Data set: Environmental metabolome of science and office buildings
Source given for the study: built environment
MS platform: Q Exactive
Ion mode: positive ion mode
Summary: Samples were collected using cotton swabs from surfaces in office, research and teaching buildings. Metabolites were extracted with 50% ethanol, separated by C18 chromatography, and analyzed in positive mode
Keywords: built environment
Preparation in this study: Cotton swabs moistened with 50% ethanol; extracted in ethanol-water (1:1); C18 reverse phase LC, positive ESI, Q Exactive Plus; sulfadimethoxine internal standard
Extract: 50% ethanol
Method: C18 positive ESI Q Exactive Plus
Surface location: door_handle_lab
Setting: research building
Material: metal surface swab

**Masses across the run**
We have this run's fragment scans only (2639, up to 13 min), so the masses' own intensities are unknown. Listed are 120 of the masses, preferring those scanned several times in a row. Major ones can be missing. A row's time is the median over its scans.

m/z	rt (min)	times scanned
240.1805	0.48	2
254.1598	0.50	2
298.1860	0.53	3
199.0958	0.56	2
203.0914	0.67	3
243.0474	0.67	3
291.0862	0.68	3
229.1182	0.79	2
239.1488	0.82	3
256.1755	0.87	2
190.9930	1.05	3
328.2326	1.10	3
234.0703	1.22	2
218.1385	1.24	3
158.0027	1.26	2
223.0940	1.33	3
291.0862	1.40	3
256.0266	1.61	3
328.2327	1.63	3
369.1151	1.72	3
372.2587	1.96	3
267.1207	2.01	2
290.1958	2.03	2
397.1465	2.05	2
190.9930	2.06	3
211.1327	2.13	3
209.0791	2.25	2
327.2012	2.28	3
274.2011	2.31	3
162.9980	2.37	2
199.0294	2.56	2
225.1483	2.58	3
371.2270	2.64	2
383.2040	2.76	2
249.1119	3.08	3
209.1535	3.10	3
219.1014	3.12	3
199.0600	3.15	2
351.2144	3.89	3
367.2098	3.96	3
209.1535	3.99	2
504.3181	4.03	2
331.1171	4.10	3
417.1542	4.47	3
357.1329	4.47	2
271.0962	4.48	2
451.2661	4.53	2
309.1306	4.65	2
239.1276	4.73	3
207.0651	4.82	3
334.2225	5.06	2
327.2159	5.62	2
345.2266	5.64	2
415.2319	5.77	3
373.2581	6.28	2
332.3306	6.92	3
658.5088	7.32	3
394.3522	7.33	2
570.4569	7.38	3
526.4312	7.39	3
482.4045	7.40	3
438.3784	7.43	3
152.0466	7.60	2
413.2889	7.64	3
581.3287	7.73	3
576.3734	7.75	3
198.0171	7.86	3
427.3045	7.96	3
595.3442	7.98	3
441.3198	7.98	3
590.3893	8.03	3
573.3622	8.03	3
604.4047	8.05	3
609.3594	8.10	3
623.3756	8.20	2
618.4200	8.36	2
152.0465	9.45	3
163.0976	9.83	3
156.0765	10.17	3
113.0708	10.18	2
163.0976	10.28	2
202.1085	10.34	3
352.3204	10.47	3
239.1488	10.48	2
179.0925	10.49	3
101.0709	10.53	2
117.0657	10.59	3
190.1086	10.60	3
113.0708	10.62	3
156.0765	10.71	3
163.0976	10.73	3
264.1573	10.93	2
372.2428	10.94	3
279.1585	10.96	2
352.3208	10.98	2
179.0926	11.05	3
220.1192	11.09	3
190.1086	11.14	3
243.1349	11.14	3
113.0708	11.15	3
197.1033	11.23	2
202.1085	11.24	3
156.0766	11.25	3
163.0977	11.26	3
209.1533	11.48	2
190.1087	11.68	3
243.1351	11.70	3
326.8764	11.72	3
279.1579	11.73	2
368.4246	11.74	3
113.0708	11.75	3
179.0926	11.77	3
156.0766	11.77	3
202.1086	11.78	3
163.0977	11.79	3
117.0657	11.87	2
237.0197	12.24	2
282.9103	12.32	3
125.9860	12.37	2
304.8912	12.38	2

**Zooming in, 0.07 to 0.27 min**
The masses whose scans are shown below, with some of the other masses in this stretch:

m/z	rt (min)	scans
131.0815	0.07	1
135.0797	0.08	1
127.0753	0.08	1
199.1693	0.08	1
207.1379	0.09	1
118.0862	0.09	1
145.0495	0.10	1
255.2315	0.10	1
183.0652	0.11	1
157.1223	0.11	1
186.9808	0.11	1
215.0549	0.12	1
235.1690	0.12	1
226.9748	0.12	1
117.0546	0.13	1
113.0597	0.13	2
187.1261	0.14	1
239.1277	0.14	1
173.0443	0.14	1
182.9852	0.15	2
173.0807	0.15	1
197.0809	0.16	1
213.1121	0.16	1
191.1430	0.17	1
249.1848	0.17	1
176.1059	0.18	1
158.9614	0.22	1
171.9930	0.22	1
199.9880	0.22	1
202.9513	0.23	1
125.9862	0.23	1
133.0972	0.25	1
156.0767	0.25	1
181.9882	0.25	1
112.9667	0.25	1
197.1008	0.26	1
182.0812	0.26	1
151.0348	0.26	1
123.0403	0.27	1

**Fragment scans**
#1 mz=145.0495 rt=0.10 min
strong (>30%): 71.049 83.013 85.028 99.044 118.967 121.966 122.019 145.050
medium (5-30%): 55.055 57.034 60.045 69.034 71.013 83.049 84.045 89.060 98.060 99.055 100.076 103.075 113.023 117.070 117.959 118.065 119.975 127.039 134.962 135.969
The ion is C6H9O4+.

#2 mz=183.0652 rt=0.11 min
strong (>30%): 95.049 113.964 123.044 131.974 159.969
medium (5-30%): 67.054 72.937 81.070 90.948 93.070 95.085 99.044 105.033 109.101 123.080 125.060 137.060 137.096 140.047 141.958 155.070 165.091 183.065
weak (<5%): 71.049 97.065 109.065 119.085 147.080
C9H11O4+; most likely C9H10O4 as [M+H]+. No structure assigned. Much of the strong signal is not assigned to this ion.

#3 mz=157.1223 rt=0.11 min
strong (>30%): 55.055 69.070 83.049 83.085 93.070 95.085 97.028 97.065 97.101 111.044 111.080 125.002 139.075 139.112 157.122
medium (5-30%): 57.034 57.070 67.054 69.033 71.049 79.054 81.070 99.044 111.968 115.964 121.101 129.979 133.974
Neutral losses: H2O to 139.112, 2 H2O to 121.101, C2H6O to 111.080, C2H4O2 to 97.101. Fragments with one fitting formula: 139.112 C9H15O+, 111.080 C7H11O+, 99.044 C5H7O2+, 97.101 C7H13+, 97.065 C6H9O+, 95.085 C7H11+, 83.085 C6H11+, 83.049 C5H7O+, 81.070 C6H9+, 71.049 C4H7O+, 69.070 C5H9+, 69.033 C4H5O+, 67.054 C5H7+, 57.070 C4H9+, 57.034 C3H5O+, 55.055 C4H7+.

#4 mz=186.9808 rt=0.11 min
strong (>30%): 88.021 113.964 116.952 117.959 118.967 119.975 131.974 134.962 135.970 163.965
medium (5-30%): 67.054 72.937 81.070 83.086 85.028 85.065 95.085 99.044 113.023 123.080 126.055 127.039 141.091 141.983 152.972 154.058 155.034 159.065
Reads as inorganic or metal-containing ion. This scan alone may not settle the call.

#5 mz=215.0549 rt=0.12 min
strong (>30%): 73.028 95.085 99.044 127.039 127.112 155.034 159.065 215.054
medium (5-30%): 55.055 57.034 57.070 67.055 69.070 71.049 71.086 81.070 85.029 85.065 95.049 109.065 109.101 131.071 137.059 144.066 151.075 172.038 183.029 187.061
C9H11O6+; most likely C9H10O6 as [M+H]+. No structure assigned.
Peak assignments:
- 55.055 C4H7+
- 57.034 C3H5O+
- 67.055 C5H7+
- 69.070 C5H9+
- 71.049 C4H7O+
- 73.028 C3H5O2+
- 81.070 C6H9+
- 85.029 C4H5O2+
- 85.065 C5H9O+
- 95.049 C6H7O+
- 99.044 C5H7O2+
- 109.065 C7H9O+
- 127.039 C6H7O3+ loss of C3H4O3
- 131.071 C6H11O3+ loss of C3O3
- 137.059 C8H9O2+ loss of CH2O4
- 155.034 C7H7O4+ loss of C2H4O2
- 159.065 C7H11O4+ loss of C2O2
- 183.029 C8H7O5+ loss of CH4O
- 187.061 C8H11O5+ loss of CO
- 215.054 C9H11O6+ (precursor)

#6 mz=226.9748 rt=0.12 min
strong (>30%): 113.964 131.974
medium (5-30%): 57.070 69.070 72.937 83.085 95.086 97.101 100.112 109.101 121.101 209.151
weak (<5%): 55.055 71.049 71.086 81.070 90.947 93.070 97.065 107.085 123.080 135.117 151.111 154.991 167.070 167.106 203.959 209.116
Probably not a sample metabolite as such: iron adduct ion, FeC6H7N2O4+.

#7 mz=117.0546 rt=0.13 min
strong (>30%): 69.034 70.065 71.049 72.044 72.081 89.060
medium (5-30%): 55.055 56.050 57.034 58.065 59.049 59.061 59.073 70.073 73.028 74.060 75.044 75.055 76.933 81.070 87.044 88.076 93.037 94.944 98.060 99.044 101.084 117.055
Neutral losses: H2O to 99.044, CO to 89.060, CH2O2 to 71.049, C2H4O2 to 57.034. Fragments with one fitting formula: 99.044 C5H7O2+, 89.060 C4H9O2+, 87.044 C4H7O2+, 75.055 C2H7N2O+, 75.044 C3H7O2+, 73.028 C3H5O2+, 72.044 C3H6NO+, 71.049 C4H7O+, 69.034 C4H5O+, 59.061 C2H7N2+, 59.049 C3H7O+, 57.034 C3H5O+, 56.050 C3H6N+, 55.055 C4H7+.

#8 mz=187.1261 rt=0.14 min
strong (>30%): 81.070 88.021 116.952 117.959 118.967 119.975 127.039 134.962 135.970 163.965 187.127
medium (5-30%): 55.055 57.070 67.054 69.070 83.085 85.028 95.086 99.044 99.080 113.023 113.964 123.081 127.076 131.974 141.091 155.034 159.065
Reads as inorganic or metal-containing ion. This scan alone may not settle the call.

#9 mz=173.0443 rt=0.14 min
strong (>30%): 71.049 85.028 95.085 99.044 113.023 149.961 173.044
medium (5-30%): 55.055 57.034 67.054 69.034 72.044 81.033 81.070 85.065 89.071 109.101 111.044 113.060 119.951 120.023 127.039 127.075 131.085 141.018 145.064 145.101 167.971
Tentative composition C7H9O5+.
Peak assignments:
- 55.055 C4H7+
- 57.034 C3H5O+
- 67.054 C5H7+
- 69.034 C4H5O+
- 71.049 C4H7O+
- 81.033 C5H5O+ loss of C2H4O4
- 85.028 C4H5O2+ loss of C3H4O3
- 85.065 C5H9O+ loss of C2O4
- 99.044 C5H7O2+ loss of C2H2O3
- 111.044 C6H7O2+ loss of CH2O3
- 113.023 C5H5O3+ loss of C2H4O2
- 127.039 C6H7O3+ loss of CH2O2
- 141.018 C6H5O4+ loss of CH4O
- 173.044 C7H9O5+ (precursor)

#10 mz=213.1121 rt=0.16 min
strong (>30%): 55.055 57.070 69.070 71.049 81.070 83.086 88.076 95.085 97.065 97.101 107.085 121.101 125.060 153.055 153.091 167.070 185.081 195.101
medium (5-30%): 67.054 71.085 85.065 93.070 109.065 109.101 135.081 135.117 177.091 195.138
C11H17O4+; most likely C11H16O4 as [M+H]+. No structure assigned.
Peak assignments:
- 55.055 C4H7+
- 57.070 C4H9+
- 67.054 C5H7+
- 69.070 C5H9+
- 71.049 C4H7O+
- 71.085 C5H11+
- 81.070 C6H9+
- 83.086 C6H11+
- 85.065 C5H9O+
- 93.070 C7H9+
- 95.085 C7H11+
- 97.065 C6H9O+
- 97.101 C7H13+
- 107.085 C8H11+
- 109.065 C7H9O+
- 109.101 C8H13+
- 121.101 C9H13+ loss of C2H4O4
- 125.060 C7H9O2+ loss of C4H8O2
- 135.081 C9H11O+ loss of C2H6O3
- 135.117 C10H15+ loss of CH2O4
- 153.055 C8H9O3+ loss of C3H8O
- 153.091 C9H13O2+ loss of C2H4O2
- 167.070 C9H11O3+ loss of C2H6O
- 177.091 C11H13O2+ loss of 2 H2O
- 185.081 C9H13O4+ loss of C2H4
- 195.101 C11H15O3+ loss of H2O

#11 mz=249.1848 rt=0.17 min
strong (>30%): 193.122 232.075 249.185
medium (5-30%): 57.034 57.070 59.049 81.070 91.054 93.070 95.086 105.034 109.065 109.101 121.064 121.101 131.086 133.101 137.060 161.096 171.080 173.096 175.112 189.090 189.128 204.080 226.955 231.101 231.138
C16H25O2+; most likely C16H24O2 as [M+H]+. No structure assigned.
Peak assignments:
- 57.034 C3H5O+
- 57.070 C4H9+
- 59.049 C3H7O+
- 81.070 C6H9+
- 91.054 C7H7+
- 93.070 C7H9+
- 95.086 C7H11+
- 105.034 C7H5O+
- 109.065 C7H9O+
- 109.101 C8H13+
- 121.064 C8H9O+
- 121.101 C9H13+
- 131.086 C10H11+
- 133.101 C10H13+
- 137.060 C8H9O2+
- 161.096 C11H13O+ loss of C5H12O
- 175.112 C12H15O+ loss of C4H10O
- 193.122 C12H17O2+ loss of C4H8
- 249.185 C16H25O2+ (precursor)

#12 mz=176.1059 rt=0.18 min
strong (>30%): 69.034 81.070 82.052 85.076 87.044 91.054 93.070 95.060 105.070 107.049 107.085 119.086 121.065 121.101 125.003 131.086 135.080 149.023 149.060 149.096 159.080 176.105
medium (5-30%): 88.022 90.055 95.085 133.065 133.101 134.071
Neutral losses: NH3 to 159.080, HCN to 149.096, HNCO to 133.101. Fragments with one fitting formula: 149.096 C10H13O+, 134.071 C7H8N3+, 133.101 C10H13+, 131.086 C10H11+, 121.101 C9H13+, 121.065 C8H9O+, 119.086 C9H11+, 107.085 C8H11+, 107.049 C7H7O+, 105.070 C8H9+, 95.085 C7H11+, 93.070 C7H9+, 91.054 C7H7+, 81.070 C6H9+, 69.034 C4H5O+.

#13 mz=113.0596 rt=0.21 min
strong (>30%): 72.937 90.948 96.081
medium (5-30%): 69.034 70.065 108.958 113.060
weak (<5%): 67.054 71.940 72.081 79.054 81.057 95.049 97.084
Fragments with one fitting formula: 69.034 C4H5O+.

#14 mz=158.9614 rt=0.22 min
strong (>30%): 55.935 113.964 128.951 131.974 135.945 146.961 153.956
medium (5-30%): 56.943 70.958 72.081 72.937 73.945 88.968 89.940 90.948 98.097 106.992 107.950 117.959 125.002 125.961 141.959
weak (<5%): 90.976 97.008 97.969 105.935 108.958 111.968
Reads as salt cluster ion.

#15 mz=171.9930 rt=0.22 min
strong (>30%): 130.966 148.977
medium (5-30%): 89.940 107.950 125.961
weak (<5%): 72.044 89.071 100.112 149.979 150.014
Reads as inorganic or metal-containing ion.

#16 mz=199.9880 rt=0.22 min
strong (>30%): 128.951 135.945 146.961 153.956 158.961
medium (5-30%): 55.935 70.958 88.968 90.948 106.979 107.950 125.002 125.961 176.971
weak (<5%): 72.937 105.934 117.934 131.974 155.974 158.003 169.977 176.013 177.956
Reads as inorganic or metal-containing ion.

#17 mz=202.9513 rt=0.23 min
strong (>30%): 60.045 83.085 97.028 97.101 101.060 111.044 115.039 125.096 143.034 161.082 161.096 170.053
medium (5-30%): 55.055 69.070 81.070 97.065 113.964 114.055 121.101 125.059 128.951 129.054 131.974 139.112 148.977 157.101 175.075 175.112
Probably not a sample metabolite as such: iron adduct ion, FeC4H5NO5+. This scan alone may not settle the call.

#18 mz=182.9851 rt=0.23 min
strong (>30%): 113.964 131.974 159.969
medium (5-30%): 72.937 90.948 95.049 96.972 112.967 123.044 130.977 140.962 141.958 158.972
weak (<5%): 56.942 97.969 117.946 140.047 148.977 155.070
Reads as inorganic or metal-containing ion.

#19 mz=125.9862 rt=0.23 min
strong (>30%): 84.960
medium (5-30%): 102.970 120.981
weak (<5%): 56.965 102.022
Probably not a sample metabolite as such: calcium adduct ion, CaC3H4NO2+.

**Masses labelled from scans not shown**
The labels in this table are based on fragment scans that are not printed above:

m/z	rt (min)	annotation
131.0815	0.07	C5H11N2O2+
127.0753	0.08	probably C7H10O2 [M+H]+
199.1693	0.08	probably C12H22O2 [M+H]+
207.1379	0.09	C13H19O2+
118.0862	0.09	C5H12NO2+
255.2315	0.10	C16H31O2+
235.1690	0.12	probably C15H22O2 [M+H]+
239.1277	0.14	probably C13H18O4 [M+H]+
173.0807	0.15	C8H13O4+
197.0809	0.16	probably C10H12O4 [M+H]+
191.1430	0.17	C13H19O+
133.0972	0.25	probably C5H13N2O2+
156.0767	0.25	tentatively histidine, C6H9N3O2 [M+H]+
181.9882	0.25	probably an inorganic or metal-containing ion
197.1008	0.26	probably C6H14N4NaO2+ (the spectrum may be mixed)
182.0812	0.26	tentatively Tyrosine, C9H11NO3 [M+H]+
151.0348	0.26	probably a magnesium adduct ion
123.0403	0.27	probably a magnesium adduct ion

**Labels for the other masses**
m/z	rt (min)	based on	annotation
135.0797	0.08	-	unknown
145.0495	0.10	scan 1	probably C6H9O4+
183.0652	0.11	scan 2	probably C9H10O4 [M+H]+ (the spectrum may be mixed)
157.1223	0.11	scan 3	unknown
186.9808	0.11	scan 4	probably an inorganic or metal-containing ion
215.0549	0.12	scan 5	probably C9H10O6 [M+H]+
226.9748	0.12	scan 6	probably an iron adduct ion
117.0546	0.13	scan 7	unknown
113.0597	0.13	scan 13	unknown
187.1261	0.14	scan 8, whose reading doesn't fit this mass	unknown
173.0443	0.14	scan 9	tentatively C7H9O5+
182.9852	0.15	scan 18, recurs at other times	probably an inorganic or metal-containing ion (perhaps background, or a peak's tail)
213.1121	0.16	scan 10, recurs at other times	probably C11H16O4 [M+H]+ (perhaps background, or a peak's tail)
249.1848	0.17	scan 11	probably C16H24O2 [M+H]+
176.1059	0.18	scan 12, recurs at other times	unknown (perhaps background, or a peak's tail)
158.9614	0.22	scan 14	probably a salt cluster ion
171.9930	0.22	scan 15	probably an inorganic or metal-containing ion
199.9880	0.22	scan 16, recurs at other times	probably an inorganic or metal-containing ion (perhaps background, or a peak's tail)
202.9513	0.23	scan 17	probably an iron adduct ion
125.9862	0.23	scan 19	probably a calcium adduct ion
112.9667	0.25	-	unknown